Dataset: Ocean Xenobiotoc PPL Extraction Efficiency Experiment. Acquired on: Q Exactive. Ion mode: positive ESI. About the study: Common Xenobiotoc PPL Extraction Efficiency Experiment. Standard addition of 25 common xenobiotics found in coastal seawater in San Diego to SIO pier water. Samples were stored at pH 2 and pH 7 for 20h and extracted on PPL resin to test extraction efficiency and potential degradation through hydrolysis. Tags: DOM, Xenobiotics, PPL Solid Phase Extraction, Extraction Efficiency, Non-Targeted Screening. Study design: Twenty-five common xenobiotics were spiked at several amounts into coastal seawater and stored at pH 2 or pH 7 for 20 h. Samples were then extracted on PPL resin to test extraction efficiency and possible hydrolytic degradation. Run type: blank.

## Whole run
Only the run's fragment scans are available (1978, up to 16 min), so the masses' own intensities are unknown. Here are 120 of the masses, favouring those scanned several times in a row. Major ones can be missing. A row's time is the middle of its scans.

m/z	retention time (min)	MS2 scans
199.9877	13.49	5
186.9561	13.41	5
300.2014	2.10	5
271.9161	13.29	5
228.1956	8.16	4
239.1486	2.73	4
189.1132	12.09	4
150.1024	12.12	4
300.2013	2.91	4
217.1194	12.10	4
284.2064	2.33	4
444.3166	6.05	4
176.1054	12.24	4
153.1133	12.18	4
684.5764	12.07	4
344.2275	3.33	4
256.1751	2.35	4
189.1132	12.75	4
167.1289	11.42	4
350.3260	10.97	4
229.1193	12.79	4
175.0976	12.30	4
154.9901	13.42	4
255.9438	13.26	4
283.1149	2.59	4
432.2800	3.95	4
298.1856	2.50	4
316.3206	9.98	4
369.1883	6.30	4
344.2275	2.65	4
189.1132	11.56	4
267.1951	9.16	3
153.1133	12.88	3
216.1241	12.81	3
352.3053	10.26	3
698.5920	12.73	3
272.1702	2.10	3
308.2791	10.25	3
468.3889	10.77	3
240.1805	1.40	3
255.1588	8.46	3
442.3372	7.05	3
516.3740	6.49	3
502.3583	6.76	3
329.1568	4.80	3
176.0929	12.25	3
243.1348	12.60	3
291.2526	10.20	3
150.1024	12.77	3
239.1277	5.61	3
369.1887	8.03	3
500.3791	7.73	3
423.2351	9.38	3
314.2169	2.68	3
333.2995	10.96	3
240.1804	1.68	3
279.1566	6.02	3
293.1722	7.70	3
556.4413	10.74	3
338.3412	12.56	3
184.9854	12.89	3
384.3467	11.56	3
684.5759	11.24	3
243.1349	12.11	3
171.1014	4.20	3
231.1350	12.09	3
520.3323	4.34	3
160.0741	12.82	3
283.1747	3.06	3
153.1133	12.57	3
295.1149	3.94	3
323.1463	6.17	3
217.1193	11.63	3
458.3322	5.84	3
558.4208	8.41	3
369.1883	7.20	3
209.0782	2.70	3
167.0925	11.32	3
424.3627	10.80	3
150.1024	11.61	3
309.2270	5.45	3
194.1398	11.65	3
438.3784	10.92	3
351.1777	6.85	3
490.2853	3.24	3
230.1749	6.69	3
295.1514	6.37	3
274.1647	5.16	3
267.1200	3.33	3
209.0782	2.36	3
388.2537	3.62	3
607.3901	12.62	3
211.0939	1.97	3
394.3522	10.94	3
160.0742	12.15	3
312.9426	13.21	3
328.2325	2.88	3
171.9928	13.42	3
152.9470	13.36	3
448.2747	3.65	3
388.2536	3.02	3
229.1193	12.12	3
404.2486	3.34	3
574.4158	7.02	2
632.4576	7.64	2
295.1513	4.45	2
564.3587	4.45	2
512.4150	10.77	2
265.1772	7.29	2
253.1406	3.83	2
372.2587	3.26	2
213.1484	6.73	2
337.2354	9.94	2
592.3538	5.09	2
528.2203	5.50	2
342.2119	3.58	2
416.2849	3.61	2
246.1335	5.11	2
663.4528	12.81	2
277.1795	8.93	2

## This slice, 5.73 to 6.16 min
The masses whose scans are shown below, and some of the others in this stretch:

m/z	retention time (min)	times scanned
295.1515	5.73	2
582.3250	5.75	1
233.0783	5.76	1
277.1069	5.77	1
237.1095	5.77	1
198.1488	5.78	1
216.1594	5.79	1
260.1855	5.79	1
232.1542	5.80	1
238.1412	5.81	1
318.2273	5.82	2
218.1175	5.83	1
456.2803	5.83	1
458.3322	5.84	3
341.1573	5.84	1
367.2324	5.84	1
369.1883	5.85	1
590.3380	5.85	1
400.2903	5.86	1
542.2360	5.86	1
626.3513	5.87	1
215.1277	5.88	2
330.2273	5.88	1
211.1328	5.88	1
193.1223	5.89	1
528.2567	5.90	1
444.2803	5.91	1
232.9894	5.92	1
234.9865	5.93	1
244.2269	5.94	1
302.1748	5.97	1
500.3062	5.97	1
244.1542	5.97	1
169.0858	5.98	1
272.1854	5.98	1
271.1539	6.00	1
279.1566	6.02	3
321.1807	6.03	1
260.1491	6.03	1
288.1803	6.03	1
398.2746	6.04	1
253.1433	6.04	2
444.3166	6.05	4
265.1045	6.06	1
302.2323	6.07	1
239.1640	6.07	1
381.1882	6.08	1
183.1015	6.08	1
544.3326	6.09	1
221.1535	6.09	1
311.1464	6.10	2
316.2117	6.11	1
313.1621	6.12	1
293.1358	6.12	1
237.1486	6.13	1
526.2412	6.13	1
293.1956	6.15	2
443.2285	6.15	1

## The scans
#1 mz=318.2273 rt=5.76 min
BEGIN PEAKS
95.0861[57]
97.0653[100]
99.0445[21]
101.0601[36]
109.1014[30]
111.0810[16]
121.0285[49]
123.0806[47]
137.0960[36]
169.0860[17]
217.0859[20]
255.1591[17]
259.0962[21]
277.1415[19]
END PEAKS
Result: Tentative composition C16H32NO5+.

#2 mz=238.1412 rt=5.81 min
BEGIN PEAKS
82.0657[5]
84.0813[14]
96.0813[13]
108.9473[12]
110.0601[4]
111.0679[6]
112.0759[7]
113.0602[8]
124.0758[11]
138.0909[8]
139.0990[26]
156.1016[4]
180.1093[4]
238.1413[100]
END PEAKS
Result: C11H21NNaO3+; most likely C11H21NO3 as [M+Na]+. No structure assigned. This ion alone may not settle the call.

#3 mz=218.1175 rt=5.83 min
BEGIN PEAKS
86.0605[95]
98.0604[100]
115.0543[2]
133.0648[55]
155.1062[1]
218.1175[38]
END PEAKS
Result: Composition C13H16NO2+; not identified further.
Ranked candidates for C13H15NO2 [M+H]+: 1-(3-oxo-3-phenylpropyl)pyrrolidin-2-one, O=C(CCN1CCCC1=O)c1ccccc1 0.13; O=C1CCCN1C1c2ccccc2CC1O 0.11; other 0.76

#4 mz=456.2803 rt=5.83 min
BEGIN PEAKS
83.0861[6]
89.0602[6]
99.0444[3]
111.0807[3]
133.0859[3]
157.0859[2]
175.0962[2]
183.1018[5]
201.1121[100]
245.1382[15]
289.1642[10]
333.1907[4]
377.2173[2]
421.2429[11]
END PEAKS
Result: C20H42NO10+; most likely C20H38O10 as [M+NH4]+. No structure assigned.
Ranked candidates for C20H38O10 [M+NH4]+: O=C(O)CCCCCCC(=O)OCCOCCOCCOCCOCCOCCO (in silico) 0.18; other 0.82

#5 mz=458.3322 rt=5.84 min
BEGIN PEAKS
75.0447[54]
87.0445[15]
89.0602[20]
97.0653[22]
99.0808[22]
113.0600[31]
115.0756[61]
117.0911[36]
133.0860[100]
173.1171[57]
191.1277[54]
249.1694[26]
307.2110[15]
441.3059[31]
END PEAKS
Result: Assigned ions: 133.0860 C6H13O3+, 115.0756 C6H11O2+. C21H48NO9+; most likely C21H44O9 as [M+NH4]+. No structure assigned.

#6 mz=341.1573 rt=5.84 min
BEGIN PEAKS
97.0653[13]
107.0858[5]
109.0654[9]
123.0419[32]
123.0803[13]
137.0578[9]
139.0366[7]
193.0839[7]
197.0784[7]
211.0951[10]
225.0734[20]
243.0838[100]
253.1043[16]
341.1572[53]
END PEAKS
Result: Fragments with one fitting formula: 109.0654 C7H9O+, 107.0858 C8H11+, 97.0653 C6H9O+. Formula candidates: C15H26NaO7+ 0.09.

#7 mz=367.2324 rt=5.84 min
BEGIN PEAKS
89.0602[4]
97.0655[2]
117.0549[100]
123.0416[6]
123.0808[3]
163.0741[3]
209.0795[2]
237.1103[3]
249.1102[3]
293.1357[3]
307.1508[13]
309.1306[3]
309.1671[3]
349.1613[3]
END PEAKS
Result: Tentative composition C17H35O8+.

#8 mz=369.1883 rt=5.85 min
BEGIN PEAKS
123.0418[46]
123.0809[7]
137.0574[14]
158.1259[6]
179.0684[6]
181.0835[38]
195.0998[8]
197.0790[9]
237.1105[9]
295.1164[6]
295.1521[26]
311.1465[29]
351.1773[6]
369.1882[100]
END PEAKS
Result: C17H30NaO7+; most likely C17H30O7 as [M+Na]+. No structure assigned.

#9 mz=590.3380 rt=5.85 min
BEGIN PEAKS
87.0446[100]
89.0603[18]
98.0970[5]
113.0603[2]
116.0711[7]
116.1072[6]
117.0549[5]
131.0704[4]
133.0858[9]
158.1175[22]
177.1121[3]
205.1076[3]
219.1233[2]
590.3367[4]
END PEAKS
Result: Tentative composition C25H52NO14+. Likely class: Carboxylic acids and derivatives.

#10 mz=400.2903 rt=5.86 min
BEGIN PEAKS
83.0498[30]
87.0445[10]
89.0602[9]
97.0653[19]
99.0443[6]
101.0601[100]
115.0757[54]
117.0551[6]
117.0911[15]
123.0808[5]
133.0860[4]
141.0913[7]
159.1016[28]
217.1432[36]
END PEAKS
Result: Fragments with one fitting formula: 159.1016 C8H15O3+, 115.0757 C6H11O2+, 101.0601 C5H9O2+, 97.0653 C6H9O+, 83.0498 C5H7O+.

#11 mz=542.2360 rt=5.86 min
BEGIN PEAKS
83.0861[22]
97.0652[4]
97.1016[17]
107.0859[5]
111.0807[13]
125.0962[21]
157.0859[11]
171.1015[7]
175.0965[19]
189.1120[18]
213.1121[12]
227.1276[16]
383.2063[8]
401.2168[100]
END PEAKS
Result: Fragments with one fitting formula: 125.0962 C8H13O+, 111.0807 C7H11O+, 97.1016 C7H13+, 83.0861 C6H11+. Formula candidates: C29H36NO9+ 0.10; C33H36NO4S+ 0.10.

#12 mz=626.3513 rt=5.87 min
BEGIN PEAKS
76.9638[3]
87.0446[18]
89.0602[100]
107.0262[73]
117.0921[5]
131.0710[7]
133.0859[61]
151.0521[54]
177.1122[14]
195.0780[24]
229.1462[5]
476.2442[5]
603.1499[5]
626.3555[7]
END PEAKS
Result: C26H57ClNO13+; most likely C26H53ClO13 as [M+NH4]+. No structure assigned.
Ranked candidates for C26H53ClO13 [M+NH4]+: OCCOCCOCCOCCOCCOCCOCCOCCOCCOCCOCCOCCOCCCl 0.43; other 0.57

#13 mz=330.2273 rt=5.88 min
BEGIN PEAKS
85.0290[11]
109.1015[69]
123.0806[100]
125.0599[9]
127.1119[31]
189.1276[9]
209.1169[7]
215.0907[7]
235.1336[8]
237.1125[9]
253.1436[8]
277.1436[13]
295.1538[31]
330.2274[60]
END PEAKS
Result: Assigned product ions: 253.1436 C14H21O4+, 235.1336 C14H19O3+, 127.1119 C8H15O+, 125.0599 C7H9O2+, 109.1015 C8H13+, 85.0290 C4H5O2+. Composition C17H32NO5+; not identified further.

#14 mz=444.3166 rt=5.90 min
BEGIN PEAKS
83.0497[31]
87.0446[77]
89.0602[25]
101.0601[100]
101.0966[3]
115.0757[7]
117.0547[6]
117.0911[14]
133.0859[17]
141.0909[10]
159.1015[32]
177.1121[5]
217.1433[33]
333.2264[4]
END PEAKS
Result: C20H46NO9+; most likely C20H42O9 as [M+NH4]+. No structure assigned. This scan alone may not settle the call.

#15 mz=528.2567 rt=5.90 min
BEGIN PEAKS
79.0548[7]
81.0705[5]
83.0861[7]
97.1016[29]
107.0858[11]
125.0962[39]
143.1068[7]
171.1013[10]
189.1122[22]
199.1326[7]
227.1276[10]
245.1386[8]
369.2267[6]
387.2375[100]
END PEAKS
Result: Tentative composition C29H38NO8+. The call may need more than this one scan.

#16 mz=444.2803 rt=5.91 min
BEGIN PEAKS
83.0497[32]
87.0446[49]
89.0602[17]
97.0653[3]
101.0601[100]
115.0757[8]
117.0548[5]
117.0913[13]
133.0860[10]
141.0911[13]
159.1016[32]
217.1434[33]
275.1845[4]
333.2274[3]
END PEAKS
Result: C19H42NO10+; most likely C19H38O10 as [M+NH4]+. No structure assigned.

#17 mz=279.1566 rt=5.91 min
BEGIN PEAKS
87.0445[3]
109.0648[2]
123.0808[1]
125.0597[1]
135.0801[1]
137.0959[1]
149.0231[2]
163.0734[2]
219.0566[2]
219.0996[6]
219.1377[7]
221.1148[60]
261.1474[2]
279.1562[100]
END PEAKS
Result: Assigned ions: 221.1148 C11H18NaO3+, 219.1377 C14H19O2+, 219.0996 C11H16NaO3+. C14H24NaO4+; most likely C14H24O4 as [M+Na]+. No structure assigned.

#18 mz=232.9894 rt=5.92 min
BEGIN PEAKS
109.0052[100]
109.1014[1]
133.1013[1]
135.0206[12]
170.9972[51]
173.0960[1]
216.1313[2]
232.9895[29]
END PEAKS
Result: Tentative composition C6H12Cl2O3P+.
Ranked candidates for C6H11Cl2O3P [M+H]+: 1-chloro-2-[2-chloroethoxy(ethenyl)phosphoryl]oxyethane, C=CP(=O)(OCCCl)OCCCl 0.44; other 0.56

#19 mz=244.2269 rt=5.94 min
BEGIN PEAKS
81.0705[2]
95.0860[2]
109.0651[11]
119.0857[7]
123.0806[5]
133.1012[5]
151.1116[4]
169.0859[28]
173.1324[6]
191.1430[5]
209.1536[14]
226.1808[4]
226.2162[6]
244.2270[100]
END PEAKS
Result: Mass differences fit H2O to 226.2162. Tentative composition C14H30NO2+.

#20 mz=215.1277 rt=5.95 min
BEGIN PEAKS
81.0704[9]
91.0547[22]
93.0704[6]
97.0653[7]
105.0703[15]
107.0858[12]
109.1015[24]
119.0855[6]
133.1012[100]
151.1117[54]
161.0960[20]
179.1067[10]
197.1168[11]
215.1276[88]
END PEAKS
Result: Tentative: 2-Undecenedioic acid (C11H18O4, [M+H]+), O=C(O)C=CCCCCCCCC(=O)O, or a close isomer. Lipid shorthand: FA 11:2;O2.

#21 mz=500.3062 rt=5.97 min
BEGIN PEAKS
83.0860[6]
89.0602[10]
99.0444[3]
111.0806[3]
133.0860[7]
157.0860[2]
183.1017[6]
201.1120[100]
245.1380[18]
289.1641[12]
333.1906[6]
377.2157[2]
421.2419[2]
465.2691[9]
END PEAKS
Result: C22H46NO11+; most likely C22H42O11 as [M+NH4]+. No structure assigned.

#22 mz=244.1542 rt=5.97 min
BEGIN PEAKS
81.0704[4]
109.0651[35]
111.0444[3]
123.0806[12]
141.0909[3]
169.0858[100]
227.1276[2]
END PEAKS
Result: Composition C12H22NO4+; not identified further.

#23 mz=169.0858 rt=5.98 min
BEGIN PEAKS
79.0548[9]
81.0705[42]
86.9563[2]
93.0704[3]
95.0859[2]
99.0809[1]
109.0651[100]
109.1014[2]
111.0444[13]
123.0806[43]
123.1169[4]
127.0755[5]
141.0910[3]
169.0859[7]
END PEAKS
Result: Level 3: related to the [M+H-H2O]+ ion of Vanylglycol, COc1cc(C(O)CO)ccc1O, with +H2 (+2.0157 Da). That gives C9H13O3+. Treat the relationship as a lead only.

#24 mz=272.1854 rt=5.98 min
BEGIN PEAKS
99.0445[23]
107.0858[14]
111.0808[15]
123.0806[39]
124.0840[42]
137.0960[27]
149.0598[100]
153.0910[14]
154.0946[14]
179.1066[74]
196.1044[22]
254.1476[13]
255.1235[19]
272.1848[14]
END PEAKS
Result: Peaks explained: 179.1066 C11H15O2+, 149.0598 C9H9O2+, 137.0960 C9H13O+, 99.0445 C5H7O2+. C14H26NO4+; most likely C14H22O4 as [M+NH4]+. No structure assigned.

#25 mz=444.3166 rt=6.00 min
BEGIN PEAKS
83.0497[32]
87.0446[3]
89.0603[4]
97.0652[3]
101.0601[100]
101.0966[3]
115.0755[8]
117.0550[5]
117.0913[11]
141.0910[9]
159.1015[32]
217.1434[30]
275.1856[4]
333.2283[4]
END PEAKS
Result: Fragments: 217.1434 C11H21O4+, 159.1015 C8H15O3+, 101.0601 C5H9O2+, 83.0497 C5H7O+. C20H46NO9+; most likely C20H42O9 as [M+NH4]+. No structure assigned.

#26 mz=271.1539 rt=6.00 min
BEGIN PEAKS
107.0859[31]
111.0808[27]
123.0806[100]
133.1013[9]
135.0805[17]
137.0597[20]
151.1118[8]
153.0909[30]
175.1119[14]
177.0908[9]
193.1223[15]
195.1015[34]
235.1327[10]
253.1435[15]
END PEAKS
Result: Fragments: 195.1015 C11H15O3+, 153.0909 C9H13O2+, 107.0859 C8H11+. C14H23O5+; most likely C14H22O5 as [M+H]+. No structure assigned.

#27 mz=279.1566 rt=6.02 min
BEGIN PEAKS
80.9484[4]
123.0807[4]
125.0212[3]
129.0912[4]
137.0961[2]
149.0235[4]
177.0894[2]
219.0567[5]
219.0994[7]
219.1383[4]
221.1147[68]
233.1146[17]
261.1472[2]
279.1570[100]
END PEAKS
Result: Mass differences fit C2H6O to 233.1146. C14H24NaO4+; most likely C14H24O4 as [M+Na]+. No structure assigned.

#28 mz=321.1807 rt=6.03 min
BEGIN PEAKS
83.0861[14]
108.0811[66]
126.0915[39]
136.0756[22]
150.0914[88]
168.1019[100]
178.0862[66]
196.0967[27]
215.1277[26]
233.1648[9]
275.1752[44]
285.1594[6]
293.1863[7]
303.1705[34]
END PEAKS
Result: C17H25N2O4+; most likely C17H24N2O4 as [M+H]+. No structure assigned.

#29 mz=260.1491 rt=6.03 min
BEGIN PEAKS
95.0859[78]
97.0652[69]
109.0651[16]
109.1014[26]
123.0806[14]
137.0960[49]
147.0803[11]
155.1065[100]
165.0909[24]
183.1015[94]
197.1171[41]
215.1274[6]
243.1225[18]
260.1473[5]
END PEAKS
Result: Composition C12H22NO5+; not identified further.

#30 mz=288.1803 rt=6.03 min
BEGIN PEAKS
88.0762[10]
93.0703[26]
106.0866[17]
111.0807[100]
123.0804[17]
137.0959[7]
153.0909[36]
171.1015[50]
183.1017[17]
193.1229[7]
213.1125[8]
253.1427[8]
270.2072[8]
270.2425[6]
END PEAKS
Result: Elutes with scan 26, and the two masses fit one molecule, C14H22O5, as [M+H]+ there and [M+NH4]+ here. The ion is then C14H26NO5+.

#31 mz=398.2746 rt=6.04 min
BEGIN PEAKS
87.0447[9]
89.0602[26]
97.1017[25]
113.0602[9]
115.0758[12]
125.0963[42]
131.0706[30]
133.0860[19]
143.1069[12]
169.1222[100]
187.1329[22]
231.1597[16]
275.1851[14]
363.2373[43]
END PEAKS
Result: Assigned ions: 169.1222 C10H17O2+, 125.0963 C8H13O+. C18H40NO8+; most likely C18H36O8 as [M+NH4]+. No structure assigned.

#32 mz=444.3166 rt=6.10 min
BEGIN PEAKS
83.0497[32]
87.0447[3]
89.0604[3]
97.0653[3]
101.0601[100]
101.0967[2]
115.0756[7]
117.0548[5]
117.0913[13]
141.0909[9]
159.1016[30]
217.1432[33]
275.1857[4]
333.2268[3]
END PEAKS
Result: Assigned ions: 217.1432 C11H21O4+, 101.0601 C5H9O2+, 83.0497 C5H7O+. C20H46NO9+; most likely C20H42O9 as [M+NH4]+. No structure assigned.

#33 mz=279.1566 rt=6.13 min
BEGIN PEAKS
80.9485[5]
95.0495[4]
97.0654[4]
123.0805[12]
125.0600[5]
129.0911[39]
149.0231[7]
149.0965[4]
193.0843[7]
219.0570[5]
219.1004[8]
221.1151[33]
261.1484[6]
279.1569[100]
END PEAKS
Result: Tentative composition C14H24NaO4+.

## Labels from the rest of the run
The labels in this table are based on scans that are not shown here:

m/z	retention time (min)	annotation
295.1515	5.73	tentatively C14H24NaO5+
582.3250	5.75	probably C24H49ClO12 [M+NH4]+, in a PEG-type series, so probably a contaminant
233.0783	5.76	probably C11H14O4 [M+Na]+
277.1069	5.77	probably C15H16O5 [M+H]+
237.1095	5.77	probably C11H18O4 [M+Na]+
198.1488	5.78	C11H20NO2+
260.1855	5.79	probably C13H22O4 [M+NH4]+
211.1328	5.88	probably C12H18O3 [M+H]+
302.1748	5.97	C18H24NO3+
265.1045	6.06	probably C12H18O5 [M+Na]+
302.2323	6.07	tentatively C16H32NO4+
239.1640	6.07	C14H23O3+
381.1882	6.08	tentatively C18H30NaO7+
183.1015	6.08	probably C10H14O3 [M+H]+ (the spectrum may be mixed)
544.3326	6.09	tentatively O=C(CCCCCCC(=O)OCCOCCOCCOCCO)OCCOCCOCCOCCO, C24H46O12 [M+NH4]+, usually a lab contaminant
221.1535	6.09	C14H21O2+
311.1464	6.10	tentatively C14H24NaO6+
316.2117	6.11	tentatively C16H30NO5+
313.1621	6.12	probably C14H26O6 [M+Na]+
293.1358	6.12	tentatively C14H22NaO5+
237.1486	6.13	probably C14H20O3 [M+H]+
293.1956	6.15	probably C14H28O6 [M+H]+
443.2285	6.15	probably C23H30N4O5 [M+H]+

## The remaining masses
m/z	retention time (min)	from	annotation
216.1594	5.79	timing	probably [M+H]+ of the molecule that gives 238.1412 (C11H21NO3)
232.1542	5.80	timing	probably [M+NH4]+ of the molecule that gives 215.1277 (tentatively 2-Undecenedioic acid or an isomer)
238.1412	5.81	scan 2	probably C11H21NO3 [M+Na]+
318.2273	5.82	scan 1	tentatively C16H32NO5+
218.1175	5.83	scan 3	C13H16NO2+
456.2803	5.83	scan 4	probably C20H38O10 [M+NH4]+, in a PEG-type series, so probably a contaminant
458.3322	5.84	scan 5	probably C21H44O9 [M+NH4]+
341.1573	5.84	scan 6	unknown
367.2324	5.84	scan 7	tentatively C17H35O8+
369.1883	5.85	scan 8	probably C17H30O7 [M+Na]+
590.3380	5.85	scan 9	tentatively C25H52NO14+
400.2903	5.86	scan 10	unknown
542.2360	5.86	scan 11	unknown
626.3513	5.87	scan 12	probably C26H53ClO13 [M+NH4]+, in a PEG-type series, so probably a contaminant
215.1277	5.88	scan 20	tentatively 2-Undecenedioic acid or an isomer, C11H18O4 [M+H]+
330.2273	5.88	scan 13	C17H32NO5+
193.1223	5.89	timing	probably [M+H-H2O]+ of the molecule that gives 211.1328 (C12H18O3)
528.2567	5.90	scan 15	tentatively C29H38NO8+
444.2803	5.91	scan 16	probably C19H38O10 [M+NH4]+
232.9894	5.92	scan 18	tentatively C6H12Cl2O3P+
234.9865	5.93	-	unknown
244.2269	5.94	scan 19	tentatively C14H30NO2+
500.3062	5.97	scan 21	probably C22H42O11 [M+NH4]+, in a PEG-type series, so probably a contaminant
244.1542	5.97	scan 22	C12H22NO4+
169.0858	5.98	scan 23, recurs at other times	C9H13O3+ (perhaps background, or a peak's tail)
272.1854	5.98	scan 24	probably C14H22O4 [M+NH4]+
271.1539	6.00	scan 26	probably C14H22O5 [M+H]+
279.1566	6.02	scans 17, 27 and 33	probably C14H24O4 [M+Na]+
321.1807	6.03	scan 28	probably C17H24N2O4 [M+H]+
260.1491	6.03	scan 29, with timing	probably [M+NH4]+ of the molecule that gives 265.1045 (C12H18O5)
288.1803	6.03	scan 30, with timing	probably [M+NH4]+ of the molecule that gives 271.1539 (C14H22O5)
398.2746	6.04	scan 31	probably C18H36O8 [M+NH4]+
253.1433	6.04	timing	probably [M+H-H2O]+ of the molecule that gives 271.1539 (C14H22O5)
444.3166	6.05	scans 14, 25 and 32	probably C20H42O9 [M+NH4]+
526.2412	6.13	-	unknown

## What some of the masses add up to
- At 5.81 min, 2 masses probably come from one molecule, C11H21NO3: 238.1412 [M+Na]+ and 216.1594 [M+H]+.
- At 5.88 min, 2 masses probably come from one molecule, tentatively 2-Undecenedioic acid or an isomer (C11H18O4): 215.1277 [M+H]+ and 232.1542 [M+NH4]+.
- At 5.88 min, 2 masses probably come from one molecule, C12H18O3: 211.1328 [M+H]+ and 193.1223 [M+H-H2O]+.
- At 6.00 min, 3 masses probably come from one molecule, C14H22O5: 271.1539 [M+H]+, 288.1803 [M+NH4]+ and 253.1433 [M+H-H2O]+.
- At 6.06 min, 2 masses probably come from one molecule, C12H18O5: 265.1045 [M+Na]+ and 260.1491 [M+NH4]+.